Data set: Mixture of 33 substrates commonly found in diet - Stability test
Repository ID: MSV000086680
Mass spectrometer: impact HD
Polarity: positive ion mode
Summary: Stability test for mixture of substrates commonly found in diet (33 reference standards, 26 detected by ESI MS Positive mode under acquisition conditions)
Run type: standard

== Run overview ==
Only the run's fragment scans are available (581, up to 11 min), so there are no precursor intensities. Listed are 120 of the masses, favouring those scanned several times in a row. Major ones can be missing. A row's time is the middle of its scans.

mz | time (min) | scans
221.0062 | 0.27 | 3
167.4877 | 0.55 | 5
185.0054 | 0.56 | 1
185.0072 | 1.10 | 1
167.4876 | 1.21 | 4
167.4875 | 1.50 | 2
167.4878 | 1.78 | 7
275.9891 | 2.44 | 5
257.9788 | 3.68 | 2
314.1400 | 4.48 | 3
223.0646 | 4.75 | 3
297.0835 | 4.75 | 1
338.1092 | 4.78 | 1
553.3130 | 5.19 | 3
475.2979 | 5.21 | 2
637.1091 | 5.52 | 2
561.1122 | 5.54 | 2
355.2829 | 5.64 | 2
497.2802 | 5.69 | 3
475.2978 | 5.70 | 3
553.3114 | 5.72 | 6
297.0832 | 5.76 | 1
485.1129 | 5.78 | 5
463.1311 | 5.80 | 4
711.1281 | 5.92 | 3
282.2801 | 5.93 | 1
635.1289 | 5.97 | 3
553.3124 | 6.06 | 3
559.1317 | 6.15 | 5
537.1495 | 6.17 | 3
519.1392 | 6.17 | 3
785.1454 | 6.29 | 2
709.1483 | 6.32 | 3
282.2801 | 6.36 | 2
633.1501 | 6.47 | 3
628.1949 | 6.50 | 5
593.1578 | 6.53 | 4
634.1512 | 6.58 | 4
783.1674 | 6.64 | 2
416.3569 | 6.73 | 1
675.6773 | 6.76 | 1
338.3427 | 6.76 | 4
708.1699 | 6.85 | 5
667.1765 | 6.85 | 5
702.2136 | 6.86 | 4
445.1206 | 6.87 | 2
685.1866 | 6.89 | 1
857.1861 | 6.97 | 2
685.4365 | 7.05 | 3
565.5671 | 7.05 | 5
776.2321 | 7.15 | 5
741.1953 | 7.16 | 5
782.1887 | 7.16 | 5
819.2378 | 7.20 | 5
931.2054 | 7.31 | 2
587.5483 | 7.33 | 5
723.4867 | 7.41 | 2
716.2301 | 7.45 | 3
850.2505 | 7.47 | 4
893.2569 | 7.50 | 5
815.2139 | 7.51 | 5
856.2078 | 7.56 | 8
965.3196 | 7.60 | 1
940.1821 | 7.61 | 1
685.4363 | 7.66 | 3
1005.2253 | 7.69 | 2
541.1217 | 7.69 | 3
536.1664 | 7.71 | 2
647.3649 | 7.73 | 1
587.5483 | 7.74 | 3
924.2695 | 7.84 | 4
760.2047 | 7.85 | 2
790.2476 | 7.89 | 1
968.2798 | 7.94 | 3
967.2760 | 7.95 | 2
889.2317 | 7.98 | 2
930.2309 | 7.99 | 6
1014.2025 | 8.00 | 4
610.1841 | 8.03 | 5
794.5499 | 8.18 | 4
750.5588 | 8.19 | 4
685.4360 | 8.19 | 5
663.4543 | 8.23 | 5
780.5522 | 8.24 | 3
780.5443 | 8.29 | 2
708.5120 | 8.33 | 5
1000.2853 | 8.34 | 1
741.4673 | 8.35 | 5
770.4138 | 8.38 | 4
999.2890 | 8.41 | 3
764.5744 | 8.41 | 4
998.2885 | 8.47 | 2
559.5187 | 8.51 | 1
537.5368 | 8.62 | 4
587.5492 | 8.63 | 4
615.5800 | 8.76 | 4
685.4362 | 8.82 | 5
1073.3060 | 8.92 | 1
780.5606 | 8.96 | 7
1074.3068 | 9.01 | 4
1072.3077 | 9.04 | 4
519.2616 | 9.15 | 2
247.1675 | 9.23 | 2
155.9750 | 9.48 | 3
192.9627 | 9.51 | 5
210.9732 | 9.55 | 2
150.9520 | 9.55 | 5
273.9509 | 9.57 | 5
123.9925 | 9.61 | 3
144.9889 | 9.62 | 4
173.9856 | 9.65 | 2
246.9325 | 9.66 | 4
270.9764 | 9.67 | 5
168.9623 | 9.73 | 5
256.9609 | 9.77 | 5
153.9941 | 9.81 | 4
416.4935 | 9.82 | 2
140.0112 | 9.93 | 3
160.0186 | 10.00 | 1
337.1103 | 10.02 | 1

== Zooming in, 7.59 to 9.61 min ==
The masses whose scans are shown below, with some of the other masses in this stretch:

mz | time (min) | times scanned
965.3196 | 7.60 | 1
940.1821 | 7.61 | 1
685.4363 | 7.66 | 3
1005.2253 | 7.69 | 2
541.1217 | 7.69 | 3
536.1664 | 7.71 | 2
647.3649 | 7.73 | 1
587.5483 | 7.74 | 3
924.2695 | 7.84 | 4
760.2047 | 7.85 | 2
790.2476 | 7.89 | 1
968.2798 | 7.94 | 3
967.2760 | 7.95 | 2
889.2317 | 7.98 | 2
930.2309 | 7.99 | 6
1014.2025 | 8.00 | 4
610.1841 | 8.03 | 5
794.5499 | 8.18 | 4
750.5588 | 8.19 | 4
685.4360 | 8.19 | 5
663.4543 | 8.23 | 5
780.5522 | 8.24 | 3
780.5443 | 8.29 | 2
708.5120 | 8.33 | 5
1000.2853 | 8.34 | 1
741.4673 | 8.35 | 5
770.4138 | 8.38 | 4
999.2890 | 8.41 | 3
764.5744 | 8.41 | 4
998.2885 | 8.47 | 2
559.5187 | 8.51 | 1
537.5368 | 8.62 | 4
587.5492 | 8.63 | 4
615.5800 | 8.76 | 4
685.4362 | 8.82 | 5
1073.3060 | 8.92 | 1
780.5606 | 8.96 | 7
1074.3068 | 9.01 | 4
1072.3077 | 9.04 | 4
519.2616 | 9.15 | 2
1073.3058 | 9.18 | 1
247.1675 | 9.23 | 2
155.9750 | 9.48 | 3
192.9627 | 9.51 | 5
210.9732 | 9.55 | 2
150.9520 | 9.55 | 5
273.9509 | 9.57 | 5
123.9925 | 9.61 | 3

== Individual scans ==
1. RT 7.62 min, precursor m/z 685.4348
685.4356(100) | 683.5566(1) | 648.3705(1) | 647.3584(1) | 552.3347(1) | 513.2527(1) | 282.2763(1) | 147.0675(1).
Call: Ion formula probably C42H63NaO4P+. Another ion of the same compound would help confirm this.

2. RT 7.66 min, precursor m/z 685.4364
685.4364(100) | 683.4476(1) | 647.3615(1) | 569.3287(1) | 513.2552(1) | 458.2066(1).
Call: Composition C42H63NaO4P+; not identified further. Another ion of the same compound would help confirm this.

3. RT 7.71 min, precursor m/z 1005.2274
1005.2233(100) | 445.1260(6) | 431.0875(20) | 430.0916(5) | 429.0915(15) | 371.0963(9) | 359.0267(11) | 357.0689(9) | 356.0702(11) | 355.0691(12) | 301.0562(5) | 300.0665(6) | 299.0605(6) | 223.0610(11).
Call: Likely siloxane background ion. This scan alone may not settle the call.

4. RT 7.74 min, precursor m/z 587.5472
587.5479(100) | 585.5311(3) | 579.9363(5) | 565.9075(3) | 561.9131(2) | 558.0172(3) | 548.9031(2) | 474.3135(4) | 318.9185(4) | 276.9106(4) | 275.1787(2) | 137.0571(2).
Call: Ion formula probably C36H72N2NaO2+. Another ion of the same compound would help confirm this.

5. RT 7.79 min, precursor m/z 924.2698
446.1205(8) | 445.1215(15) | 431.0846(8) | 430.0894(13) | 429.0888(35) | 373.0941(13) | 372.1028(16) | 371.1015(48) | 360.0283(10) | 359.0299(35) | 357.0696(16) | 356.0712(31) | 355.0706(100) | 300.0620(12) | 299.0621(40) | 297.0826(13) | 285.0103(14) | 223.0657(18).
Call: Likely siloxane background ion.

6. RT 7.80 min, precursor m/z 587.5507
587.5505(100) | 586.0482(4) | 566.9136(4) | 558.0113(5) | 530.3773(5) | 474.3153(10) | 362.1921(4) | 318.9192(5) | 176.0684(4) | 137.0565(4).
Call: Ion formula probably C36H72N2NaO2+. Another ion of the same compound would help confirm this.

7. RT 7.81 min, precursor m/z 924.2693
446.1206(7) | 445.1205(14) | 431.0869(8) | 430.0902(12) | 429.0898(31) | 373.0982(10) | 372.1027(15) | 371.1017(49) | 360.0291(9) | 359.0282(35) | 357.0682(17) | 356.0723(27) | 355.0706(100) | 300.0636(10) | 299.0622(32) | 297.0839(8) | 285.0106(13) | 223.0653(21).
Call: Likely siloxane background ion.

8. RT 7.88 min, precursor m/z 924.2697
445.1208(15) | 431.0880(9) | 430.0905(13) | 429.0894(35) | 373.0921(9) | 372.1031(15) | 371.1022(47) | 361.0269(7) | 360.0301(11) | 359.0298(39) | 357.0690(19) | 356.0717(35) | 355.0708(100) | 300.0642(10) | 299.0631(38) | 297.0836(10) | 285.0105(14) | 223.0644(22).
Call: Likely siloxane background ion.

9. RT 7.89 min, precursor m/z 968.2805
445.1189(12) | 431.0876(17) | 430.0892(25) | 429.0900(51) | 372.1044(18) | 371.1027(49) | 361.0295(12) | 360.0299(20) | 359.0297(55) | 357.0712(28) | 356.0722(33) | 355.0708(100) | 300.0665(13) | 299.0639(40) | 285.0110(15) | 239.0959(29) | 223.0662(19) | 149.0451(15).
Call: Likely siloxane background ion. This scan alone may not settle the call.

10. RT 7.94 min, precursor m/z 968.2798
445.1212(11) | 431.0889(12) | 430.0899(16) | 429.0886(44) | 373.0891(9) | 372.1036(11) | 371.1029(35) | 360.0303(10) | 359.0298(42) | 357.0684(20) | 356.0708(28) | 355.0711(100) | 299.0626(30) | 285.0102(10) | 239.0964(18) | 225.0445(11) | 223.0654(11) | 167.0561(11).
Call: Likely siloxane background ion.

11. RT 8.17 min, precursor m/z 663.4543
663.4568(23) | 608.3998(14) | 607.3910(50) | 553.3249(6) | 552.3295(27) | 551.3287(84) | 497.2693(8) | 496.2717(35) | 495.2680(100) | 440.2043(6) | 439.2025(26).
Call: Fragment formulas: 551.3287 C34H48O4P+, 495.2680 C30H40O4P+. Putatively Tris(2,4-di-tert-butylphenyl)phosphate (C42H63O4P, [M+H]+): CC(C)(C)c1ccc(OP(=O)(Oc2ccc(C(C)(C)C)cc2C(C)(C)C)Oc2ccc(C(C)(C)C)cc2C(C)(C)C)c(C(C)(C)C)c1

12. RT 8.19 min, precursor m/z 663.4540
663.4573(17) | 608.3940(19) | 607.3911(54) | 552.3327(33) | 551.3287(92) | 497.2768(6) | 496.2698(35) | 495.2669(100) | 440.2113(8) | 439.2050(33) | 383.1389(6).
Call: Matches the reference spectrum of Tris(2,4-di-tert-butylphenyl)phosphate. Formula C42H63O4P, ion [M+H]+, structure CC(C)(C)c1ccc(OP(=O)(Oc2ccc(C(C)(C)C)cc2C(C)(C)C)Oc2ccc(C(C)(C)C)cc2C(C)(C)C)c(C(C)(C)C)c1.

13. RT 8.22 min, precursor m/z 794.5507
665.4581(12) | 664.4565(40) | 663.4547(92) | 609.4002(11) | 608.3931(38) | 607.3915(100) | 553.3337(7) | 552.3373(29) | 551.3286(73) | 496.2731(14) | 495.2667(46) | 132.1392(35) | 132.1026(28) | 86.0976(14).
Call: No formula scored well. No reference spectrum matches.

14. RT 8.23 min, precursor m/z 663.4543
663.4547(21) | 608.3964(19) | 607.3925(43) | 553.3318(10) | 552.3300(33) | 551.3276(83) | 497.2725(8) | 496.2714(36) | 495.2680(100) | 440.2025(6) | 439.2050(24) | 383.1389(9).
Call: Fragment formulas: 607.3925 C38H56O4P+, 495.2680 C30H40O4P+, 439.2050 C26H32O4P+. [M+H]+, C42H63O4P, CC(C)(C)c1ccc(OP(=O)(Oc2ccc(C(C)(C)C)cc2C(C)(C)C)Oc2ccc(C(C)(C)C)cc2C(C)(C)C)c(C(C)(C)C)c1, Tris(2,4-di-tert-butylphenyl)phosphate [level 2]

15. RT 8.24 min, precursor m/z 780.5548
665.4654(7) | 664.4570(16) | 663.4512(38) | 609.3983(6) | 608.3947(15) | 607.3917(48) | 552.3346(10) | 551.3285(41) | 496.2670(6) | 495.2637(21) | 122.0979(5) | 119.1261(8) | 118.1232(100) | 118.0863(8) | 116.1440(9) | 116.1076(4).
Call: No formula scored well. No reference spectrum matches.

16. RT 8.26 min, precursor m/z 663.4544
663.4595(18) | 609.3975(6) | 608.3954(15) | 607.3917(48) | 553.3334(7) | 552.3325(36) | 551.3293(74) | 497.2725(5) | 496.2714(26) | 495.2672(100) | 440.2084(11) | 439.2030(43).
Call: The precursor loses C4H8 (butene) to 607.3917. Putatively Tris(2,4-di-tert-butylphenyl)phosphate (C42H63O4P, [M+H]+): CC(C)(C)c1ccc(OP(=O)(Oc2ccc(C(C)(C)C)cc2C(C)(C)C)Oc2ccc(C(C)(C)C)cc2C(C)(C)C)c(C(C)(C)C)c1

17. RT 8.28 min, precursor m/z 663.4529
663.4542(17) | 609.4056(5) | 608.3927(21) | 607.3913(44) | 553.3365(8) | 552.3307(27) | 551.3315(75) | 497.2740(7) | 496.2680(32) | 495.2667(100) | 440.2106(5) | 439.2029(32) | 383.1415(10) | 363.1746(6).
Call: Losses: C4H8 (butene) to 607.3913. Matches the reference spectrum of Tris(2,4-di-tert-butylphenyl)phosphate. Formula C42H63O4P, ion [M+H]+, structure CC(C)(C)c1ccc(OP(=O)(Oc2ccc(C(C)(C)C)cc2C(C)(C)C)Oc2ccc(C(C)(C)C)cc2C(C)(C)C)c(C(C)(C)C)c1.

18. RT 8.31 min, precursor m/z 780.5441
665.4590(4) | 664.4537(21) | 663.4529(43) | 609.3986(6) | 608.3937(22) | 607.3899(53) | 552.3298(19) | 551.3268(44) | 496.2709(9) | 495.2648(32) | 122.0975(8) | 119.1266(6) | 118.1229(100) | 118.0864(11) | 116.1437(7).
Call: No formula scored well. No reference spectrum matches.

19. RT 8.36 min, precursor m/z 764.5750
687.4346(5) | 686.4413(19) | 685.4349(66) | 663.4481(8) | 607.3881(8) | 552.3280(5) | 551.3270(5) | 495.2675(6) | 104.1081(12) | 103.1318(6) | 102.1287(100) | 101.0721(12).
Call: No formula scored well. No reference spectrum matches.

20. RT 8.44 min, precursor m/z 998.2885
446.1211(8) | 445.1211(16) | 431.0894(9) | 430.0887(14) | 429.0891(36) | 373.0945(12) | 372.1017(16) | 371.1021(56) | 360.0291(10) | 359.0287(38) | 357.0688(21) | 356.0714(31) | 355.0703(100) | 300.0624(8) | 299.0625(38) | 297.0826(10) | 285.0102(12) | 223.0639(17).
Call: Likely siloxane background ion.

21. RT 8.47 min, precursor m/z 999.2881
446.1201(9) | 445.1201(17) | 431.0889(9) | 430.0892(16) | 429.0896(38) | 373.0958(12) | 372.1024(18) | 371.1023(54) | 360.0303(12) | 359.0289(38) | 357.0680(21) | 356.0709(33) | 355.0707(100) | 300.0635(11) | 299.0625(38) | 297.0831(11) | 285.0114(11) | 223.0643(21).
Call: Likely siloxane background ion.

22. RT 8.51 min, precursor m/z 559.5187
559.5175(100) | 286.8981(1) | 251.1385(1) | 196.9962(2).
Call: Composition C34H68N2NaO2+; not identified further. Another ion of the same compound would help confirm this.

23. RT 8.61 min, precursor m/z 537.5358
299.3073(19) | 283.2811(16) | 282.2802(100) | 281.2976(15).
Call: Peaks explained: 299.3073 C18H39N2O+, 282.2802 C18H36NO+. [M+H]+ of C34H68N2O2; a weak lead is N-[2-(hexadecanoylamino)ethyl]hexadecanamide, CCCCCCCCCCCCCCCC(=O)NCCNC(=O)CCCCCCCCCCCCCCC or something close to it.

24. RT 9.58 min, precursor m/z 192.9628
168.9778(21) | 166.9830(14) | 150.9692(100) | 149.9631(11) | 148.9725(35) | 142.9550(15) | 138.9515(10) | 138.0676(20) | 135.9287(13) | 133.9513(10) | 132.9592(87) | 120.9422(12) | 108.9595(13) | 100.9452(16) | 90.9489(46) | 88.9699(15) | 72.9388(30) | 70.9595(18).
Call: Likely inorganic or metal-containing ion.

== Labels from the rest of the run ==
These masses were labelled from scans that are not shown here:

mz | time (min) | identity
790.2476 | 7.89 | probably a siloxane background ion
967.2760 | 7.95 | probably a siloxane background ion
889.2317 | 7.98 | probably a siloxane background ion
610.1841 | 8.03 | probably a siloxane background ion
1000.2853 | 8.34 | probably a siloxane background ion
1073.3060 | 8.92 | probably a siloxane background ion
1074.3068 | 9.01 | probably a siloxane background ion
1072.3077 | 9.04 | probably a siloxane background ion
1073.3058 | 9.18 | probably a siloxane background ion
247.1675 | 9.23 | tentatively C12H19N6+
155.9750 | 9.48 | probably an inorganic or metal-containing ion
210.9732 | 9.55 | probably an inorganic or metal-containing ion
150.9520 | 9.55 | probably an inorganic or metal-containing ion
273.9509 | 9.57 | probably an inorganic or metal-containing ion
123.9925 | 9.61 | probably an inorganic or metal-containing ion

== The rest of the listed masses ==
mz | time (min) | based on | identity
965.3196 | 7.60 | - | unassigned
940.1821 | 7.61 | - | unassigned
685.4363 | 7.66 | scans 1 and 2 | tentatively C42H63NaO4P+
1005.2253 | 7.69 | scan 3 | probably a siloxane background ion
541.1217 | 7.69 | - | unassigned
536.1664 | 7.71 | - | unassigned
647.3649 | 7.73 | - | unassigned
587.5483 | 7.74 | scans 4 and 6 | tentatively C36H72N2NaO2+
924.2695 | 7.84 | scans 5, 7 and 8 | probably a siloxane background ion
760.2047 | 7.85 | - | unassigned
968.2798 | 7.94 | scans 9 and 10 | probably a siloxane background ion
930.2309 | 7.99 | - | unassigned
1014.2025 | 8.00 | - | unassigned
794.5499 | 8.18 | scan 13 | unassigned
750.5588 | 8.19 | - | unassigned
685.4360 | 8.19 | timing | probably [M+Na]+ of the molecule that gives 663.4543 (putatively Tris(2,4-di-tert-butylphenyl)phosphate), usually a lab contaminant
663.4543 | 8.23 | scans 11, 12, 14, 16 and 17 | putatively Tris(2,4-di-tert-butylphenyl)phosphate, C42H63O4P [M+H]+, usually a lab contaminant
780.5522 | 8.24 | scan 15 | unassigned
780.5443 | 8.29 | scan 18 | unassigned
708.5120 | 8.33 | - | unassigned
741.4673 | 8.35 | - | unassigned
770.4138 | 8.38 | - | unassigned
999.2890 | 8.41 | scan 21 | probably a siloxane background ion
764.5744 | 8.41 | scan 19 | unassigned
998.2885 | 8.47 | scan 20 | probably a siloxane background ion
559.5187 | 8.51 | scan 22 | probably C34H68N2NaO2+
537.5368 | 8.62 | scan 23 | tentatively N-[2-(hexadecanoylamino)ethyl]hexadecanamide or an isomer, C34H68N2O2 [M+H]+, usually a lab contaminant
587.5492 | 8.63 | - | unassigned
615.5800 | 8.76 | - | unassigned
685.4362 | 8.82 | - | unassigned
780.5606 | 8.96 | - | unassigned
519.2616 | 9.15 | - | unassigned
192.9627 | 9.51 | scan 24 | probably an inorganic or metal-containing ion

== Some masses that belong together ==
- At 8.23 min, 2 masses probably come from one molecule, putatively Tris(2,4-di-tert-butylphenyl)phosphate (C42H63O4P), usually a lab contaminant: 663.4543 [M+H]+ and 685.4360 [M+Na]+.